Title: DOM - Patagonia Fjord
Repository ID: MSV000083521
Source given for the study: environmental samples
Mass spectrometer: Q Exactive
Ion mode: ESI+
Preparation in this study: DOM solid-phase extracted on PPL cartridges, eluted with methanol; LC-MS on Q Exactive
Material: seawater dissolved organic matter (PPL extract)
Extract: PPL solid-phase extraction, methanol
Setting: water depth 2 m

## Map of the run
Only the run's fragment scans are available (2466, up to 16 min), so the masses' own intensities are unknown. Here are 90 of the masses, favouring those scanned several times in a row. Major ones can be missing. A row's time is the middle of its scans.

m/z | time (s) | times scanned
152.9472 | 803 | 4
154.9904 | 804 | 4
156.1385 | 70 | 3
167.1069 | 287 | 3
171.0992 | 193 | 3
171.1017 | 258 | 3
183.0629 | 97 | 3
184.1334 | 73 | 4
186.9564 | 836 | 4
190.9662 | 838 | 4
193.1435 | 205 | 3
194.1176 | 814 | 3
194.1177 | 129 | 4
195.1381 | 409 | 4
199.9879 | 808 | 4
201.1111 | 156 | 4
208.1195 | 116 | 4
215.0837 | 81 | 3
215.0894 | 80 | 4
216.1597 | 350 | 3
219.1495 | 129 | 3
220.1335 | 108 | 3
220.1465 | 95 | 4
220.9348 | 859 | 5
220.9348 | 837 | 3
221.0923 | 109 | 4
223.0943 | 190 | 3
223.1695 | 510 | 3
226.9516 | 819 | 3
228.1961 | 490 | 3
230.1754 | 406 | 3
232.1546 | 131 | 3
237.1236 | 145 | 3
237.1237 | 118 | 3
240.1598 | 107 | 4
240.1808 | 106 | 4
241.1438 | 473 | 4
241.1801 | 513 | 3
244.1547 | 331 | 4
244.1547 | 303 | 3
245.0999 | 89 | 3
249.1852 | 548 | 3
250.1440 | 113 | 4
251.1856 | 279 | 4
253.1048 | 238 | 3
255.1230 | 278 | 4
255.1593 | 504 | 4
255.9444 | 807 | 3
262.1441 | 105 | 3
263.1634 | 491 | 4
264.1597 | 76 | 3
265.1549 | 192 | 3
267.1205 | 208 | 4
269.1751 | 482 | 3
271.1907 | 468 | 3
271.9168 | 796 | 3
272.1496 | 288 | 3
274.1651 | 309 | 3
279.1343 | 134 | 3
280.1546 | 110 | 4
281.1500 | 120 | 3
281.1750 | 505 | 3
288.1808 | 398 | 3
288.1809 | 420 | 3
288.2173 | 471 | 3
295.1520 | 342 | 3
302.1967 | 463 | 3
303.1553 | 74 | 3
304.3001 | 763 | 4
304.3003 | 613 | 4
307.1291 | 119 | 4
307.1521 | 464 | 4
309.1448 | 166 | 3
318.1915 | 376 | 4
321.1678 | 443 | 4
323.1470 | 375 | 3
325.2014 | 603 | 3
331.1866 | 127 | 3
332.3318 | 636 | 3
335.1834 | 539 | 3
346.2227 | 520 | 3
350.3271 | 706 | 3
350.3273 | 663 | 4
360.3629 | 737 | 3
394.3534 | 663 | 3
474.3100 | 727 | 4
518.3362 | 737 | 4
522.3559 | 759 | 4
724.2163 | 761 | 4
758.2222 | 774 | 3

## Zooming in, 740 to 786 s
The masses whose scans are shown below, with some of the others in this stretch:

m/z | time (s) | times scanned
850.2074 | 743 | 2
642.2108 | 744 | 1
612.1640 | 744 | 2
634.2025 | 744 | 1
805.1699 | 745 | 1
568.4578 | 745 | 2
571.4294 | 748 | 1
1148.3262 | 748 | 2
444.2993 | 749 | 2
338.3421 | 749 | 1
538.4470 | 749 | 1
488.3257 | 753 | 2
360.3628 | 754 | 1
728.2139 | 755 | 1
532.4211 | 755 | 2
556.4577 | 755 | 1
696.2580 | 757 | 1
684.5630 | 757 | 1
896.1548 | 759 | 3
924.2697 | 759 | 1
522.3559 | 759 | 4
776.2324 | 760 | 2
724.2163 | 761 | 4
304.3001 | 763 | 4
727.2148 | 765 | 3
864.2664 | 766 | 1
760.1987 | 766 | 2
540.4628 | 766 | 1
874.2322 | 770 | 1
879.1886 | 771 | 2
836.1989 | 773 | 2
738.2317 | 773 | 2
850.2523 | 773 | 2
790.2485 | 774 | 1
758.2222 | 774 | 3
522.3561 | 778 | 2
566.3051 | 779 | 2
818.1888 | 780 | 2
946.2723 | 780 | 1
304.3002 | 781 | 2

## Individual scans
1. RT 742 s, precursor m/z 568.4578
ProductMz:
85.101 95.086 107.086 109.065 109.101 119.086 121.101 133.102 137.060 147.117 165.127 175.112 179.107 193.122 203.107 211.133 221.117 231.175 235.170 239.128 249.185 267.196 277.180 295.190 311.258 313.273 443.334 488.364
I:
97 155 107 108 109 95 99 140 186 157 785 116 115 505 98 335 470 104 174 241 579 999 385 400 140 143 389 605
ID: Likely formula C33H58O6 ([M+NH4]+, ion C33H62NO6+).
Annotated peaks: 85.101 C6H13+; 95.086 C7H11+; 107.086 C8H11+; 109.065 C7H9O+; 109.101 C8H13+; 119.086 C9H11+; 133.102 C10H13+; 137.060 C8H9O2+; 147.117 C11H15+; 165.127 C11H17O+; 175.112 C12H15O+; 179.107 C11H15O2+; 193.122 C12H17O2+; 203.107 C13H15O2+; 211.133 C12H19O3+; 221.117 C13H17O3+; 231.175 C16H23O+; 235.170 C15H23O2+; 239.128 C13H19O4+; 249.185 C16H25O2+; 267.196 C16H27O3+; 277.180 C17H25O3+; 295.190 C17H27O4+; 311.258 C19H35O3+; 313.273 C19H37O3+

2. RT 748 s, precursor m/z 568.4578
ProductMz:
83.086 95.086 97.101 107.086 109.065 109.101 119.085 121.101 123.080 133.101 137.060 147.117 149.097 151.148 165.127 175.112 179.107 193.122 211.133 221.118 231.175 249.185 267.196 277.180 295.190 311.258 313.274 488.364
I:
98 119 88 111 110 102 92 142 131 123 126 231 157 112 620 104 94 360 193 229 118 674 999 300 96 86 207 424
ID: Likely formula C33H58O6 ([M+NH4]+, ion C33H62NO6+).
Annotated peaks: 83.086 C6H11+; 95.086 C7H11+; 97.101 C7H13+; 107.086 C8H11+; 109.065 C7H9O+; 109.101 C8H13+; 119.085 C9H11+; 133.101 C10H13+; 137.060 C8H9O2+; 147.117 C11H15+; 149.097 C10H13O+; 151.148 C11H19+; 165.127 C11H17O+; 175.112 C12H15O+; 179.107 C11H15O2+; 193.122 C12H17O2+; 211.133 C12H19O3+; 221.118 C13H17O3+; 231.175 C16H23O+; 249.185 C16H25O2+; 267.196 C16H27O3+; 277.180 C17H25O3+; 295.190 C17H27O4+; 311.258 C19H35O3+; 313.274 C19H37O3+

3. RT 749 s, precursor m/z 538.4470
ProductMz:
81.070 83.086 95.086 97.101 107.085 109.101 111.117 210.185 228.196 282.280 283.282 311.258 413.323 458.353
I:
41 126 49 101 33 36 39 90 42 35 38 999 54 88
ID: Ion formula probably C32H60NO5+.
Annotated peaks: 81.070 C6H9+; 83.086 C6H11+; 95.086 C7H11+; 97.101 C7H13+; 210.185 C13H24NO+; 228.196 C13H26NO2+; 311.258 C19H35O3+

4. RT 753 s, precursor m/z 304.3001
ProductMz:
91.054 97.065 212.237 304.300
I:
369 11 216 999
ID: The ion is C21H38N+.
Annotated peaks: 91.054 C7H7+; 212.237 C14H30N+ (loss of C7H8); 304.300 precursor

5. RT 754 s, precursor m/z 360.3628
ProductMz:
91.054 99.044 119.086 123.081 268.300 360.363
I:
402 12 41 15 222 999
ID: [M]+ of C25H46N: Cetalkonium, CCCCCCCCCCCCCCCC[N+](C)(C)Cc1ccccc1, or an isomer much like it. Likely class: Benzene and substituted derivatives.
Annotated peaks: 91.054 C7H7+; 119.086 C9H11+; 268.300 C18H38N+ (loss of C7H8); 360.363 precursor

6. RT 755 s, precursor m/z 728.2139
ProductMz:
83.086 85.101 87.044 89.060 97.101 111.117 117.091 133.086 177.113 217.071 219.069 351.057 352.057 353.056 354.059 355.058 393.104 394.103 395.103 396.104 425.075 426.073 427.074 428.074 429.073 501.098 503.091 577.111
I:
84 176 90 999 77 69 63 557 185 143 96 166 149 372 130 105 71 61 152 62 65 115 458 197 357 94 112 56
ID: Low-mass fragments fit 133.086 C6H13O3+, 117.091 C6H13O2+, 111.117 C8H15+, 97.101 C7H13+, 89.060 C4H9O2+, 87.044 C4H7O2+, 85.101 C6H13+, 83.086 C6H11+.

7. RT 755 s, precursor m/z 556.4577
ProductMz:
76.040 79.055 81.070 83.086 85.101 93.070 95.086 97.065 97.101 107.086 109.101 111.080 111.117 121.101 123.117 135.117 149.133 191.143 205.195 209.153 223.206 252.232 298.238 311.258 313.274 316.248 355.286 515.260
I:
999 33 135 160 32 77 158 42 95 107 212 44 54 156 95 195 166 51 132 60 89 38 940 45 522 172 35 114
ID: The ion is C32H62NO6+.
Annotated peaks: 76.040 C2H6NO2+; 81.070 C6H9+; 83.086 C6H11+; 93.070 C7H9+; 95.086 C7H11+; 97.065 C6H9O+; 97.101 C7H13+; 107.086 C8H11+; 109.101 C8H13+; 111.080 C7H11O+; 111.117 C8H15+; 123.117 C9H15+; 135.117 C10H15+; 149.133 C11H17+; 191.143 C13H19O+; 205.195 C15H25+; 209.153 C13H21O2+; 223.206 C15H27O+; 298.238 C17H32NO3+; 311.258 C19H35O3+; 313.274 C19H37O3+; 316.248 C17H34NO4+

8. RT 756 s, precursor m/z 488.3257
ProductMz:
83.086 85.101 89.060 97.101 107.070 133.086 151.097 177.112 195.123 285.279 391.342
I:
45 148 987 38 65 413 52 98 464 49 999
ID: Likely CCCCCCCCCCCCCCOCCOCCOCCOCCOS(=O)(=O)O or a close isomer (C22H46O8S, [M+NH4]+). Likely class: Organic sulfuric acids and derivatives.
Annotated peaks: 83.086 C6H11+; 85.101 C6H13+; 89.060 C4H9O2+; 107.070 C4H11O3+; 133.086 C6H13O3+; 151.097 C6H15O4+; 177.112 C8H17O4+; 195.123 C8H19O5+; 285.279 C18H37O2+; 391.342 C22H47O5+ (loss of H3NO3S)

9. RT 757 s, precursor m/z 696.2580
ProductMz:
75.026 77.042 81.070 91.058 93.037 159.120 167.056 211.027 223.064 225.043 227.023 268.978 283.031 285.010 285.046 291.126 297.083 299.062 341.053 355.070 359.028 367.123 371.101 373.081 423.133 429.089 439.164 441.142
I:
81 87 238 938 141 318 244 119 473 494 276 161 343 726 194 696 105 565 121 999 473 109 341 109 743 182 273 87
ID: Reads as siloxane background ion.

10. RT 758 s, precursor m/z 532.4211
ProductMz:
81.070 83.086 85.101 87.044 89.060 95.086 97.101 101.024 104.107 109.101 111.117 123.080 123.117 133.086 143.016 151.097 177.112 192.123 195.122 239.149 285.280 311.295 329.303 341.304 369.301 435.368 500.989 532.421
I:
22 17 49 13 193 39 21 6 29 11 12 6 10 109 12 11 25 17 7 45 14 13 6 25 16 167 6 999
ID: Ion formula probably C29H58NO7+.
Annotated peaks: 81.070 C6H9+; 83.086 C6H11+; 85.101 C6H13+; 87.044 C4H7O2+; 95.086 C7H11+; 97.101 C7H13+; 104.107 C5H14NO+; 109.101 C8H13+; 111.117 C8H15+; 123.117 C9H15+; 151.097 C6H15O4+; 192.123 C8H18NO4+; 239.149 C10H23O6+; 285.280 C18H37O2+; 311.295 C20H39O2+; 341.304 C21H41O3+ (loss of C8H17NO4); 369.301 C22H41O4+ (loss of C7H17NO3); 435.368 C24H51O6+ (loss of C5H7NO); 532.421 precursor

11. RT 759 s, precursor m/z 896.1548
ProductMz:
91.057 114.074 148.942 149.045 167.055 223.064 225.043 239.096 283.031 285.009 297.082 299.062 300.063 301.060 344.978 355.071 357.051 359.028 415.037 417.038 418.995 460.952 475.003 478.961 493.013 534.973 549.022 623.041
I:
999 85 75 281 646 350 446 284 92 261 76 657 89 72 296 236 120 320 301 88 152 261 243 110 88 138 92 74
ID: Reads as siloxane background ion.

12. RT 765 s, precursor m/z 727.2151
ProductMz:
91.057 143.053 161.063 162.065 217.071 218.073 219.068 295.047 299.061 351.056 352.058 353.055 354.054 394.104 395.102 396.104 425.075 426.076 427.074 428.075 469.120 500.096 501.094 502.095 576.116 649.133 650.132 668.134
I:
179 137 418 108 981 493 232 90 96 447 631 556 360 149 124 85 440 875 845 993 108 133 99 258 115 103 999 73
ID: Tentative formulas, best first: C39H39N2O8S2+ 0.20.

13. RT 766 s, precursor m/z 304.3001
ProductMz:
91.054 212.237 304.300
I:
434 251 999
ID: [M]+ of C21H38N: Benzododecinium, CCCCCCCCCCCC[N+](C)(C)Cc1ccccc1, or an isomer much like it.
Annotated peaks: 91.054 C7H7+; 212.237 C14H30N+ (loss of C7H8); 304.300 precursor

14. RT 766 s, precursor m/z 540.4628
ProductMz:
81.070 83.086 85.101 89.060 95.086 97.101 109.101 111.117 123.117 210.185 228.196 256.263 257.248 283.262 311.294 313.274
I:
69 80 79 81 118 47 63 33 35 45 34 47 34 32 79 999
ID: Ion formula probably C32H62NO5+.
Annotated peaks: 81.070 C6H9+; 83.086 C6H11+; 85.101 C6H13+; 95.086 C7H11+; 97.101 C7H13+; 109.101 C8H13+; 210.185 C13H24NO+; 256.263 C16H34NO+; 311.294 C20H39O2+; 313.274 C19H37O3+

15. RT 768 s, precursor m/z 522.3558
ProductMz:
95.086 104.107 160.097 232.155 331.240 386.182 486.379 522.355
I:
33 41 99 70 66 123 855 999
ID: Mass differences fit HCl to 486.379. Low-mass fragments fit 160.097 C7H14NO3+.

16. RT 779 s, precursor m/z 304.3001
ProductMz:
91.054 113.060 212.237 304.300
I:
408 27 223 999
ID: [M]+ of C21H38N: Benzododecinium, CCCCCCCCCCCC[N+](C)(C)Cc1ccccc1, or an isomer much like it. Likely class: Benzene and substituted derivatives.
Annotated peaks: 91.054 C7H7+; 212.237 C14H30N+ (loss of C7H8); 304.300 precursor

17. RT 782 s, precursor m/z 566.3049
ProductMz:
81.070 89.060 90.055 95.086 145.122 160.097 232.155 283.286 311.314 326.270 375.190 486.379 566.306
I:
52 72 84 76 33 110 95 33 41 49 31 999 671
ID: Low-mass fragments fit 160.097 C7H14NO3+, 95.086 C7H11+, 90.055 C3H8NO2+, 89.060 C4H9O2+, 81.070 C6H9+.

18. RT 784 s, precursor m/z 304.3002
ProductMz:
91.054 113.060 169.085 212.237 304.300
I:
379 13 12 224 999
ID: [M]+ of C21H38N: Benzododecinium, CCCCCCCCCCCC[N+](C)(C)Cc1ccccc1, or an isomer much like it. Likely class: Benzene and substituted derivatives.
Chance of each structure for C21H38N [M]+: Benzododecinium, CCCCCCCCCCCC[N+](C)(C)Cc1ccccc1, p=0.48; other, p=0.52
Annotated peaks: 91.054 C7H7+; 212.237 C14H30N+ (loss of C7H8); 304.300 precursor

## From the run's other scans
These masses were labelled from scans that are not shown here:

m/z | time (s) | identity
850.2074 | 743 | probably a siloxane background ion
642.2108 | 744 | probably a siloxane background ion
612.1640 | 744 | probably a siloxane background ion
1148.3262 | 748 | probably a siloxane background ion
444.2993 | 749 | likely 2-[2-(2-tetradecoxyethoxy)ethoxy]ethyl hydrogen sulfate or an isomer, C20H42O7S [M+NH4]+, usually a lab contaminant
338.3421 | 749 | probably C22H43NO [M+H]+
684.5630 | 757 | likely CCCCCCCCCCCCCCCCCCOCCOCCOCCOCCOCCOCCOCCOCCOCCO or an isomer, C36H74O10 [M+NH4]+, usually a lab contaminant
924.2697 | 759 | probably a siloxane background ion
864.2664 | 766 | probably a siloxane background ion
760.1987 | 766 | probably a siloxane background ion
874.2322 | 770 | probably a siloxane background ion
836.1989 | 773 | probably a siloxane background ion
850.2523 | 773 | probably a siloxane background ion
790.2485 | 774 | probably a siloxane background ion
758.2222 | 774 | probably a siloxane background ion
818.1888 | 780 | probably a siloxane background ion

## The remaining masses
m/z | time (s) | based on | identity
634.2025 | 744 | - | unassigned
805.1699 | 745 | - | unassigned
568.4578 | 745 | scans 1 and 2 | probably C33H58O6 [M+NH4]+
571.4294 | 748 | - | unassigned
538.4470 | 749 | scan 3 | tentatively C32H60NO5+
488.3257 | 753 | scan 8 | likely CCCCCCCCCCCCCCOCCOCCOCCOCCOS(=O)(=O)O or an isomer, C22H46O8S [M+NH4]+, usually a lab contaminant
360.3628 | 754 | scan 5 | Cetalkonium or an isomer, C25H46N [M]+, usually a lab contaminant
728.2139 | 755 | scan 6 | unassigned
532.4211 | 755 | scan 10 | tentatively C29H58NO7+
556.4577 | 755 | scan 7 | C32H62NO6+
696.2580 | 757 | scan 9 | probably a siloxane background ion
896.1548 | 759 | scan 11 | probably a siloxane background ion
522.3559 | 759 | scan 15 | unassigned
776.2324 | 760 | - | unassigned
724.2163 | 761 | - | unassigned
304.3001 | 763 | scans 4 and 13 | Benzododecinium or an isomer, C21H38N [M]+, usually a lab contaminant
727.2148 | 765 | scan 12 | unassigned
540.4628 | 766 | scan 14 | tentatively C32H62NO5+
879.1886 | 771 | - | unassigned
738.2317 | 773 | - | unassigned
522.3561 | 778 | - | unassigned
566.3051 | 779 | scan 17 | unassigned
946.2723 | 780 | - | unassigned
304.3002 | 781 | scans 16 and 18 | Benzododecinium or an isomer, C21H38N [M]+, usually a lab contaminant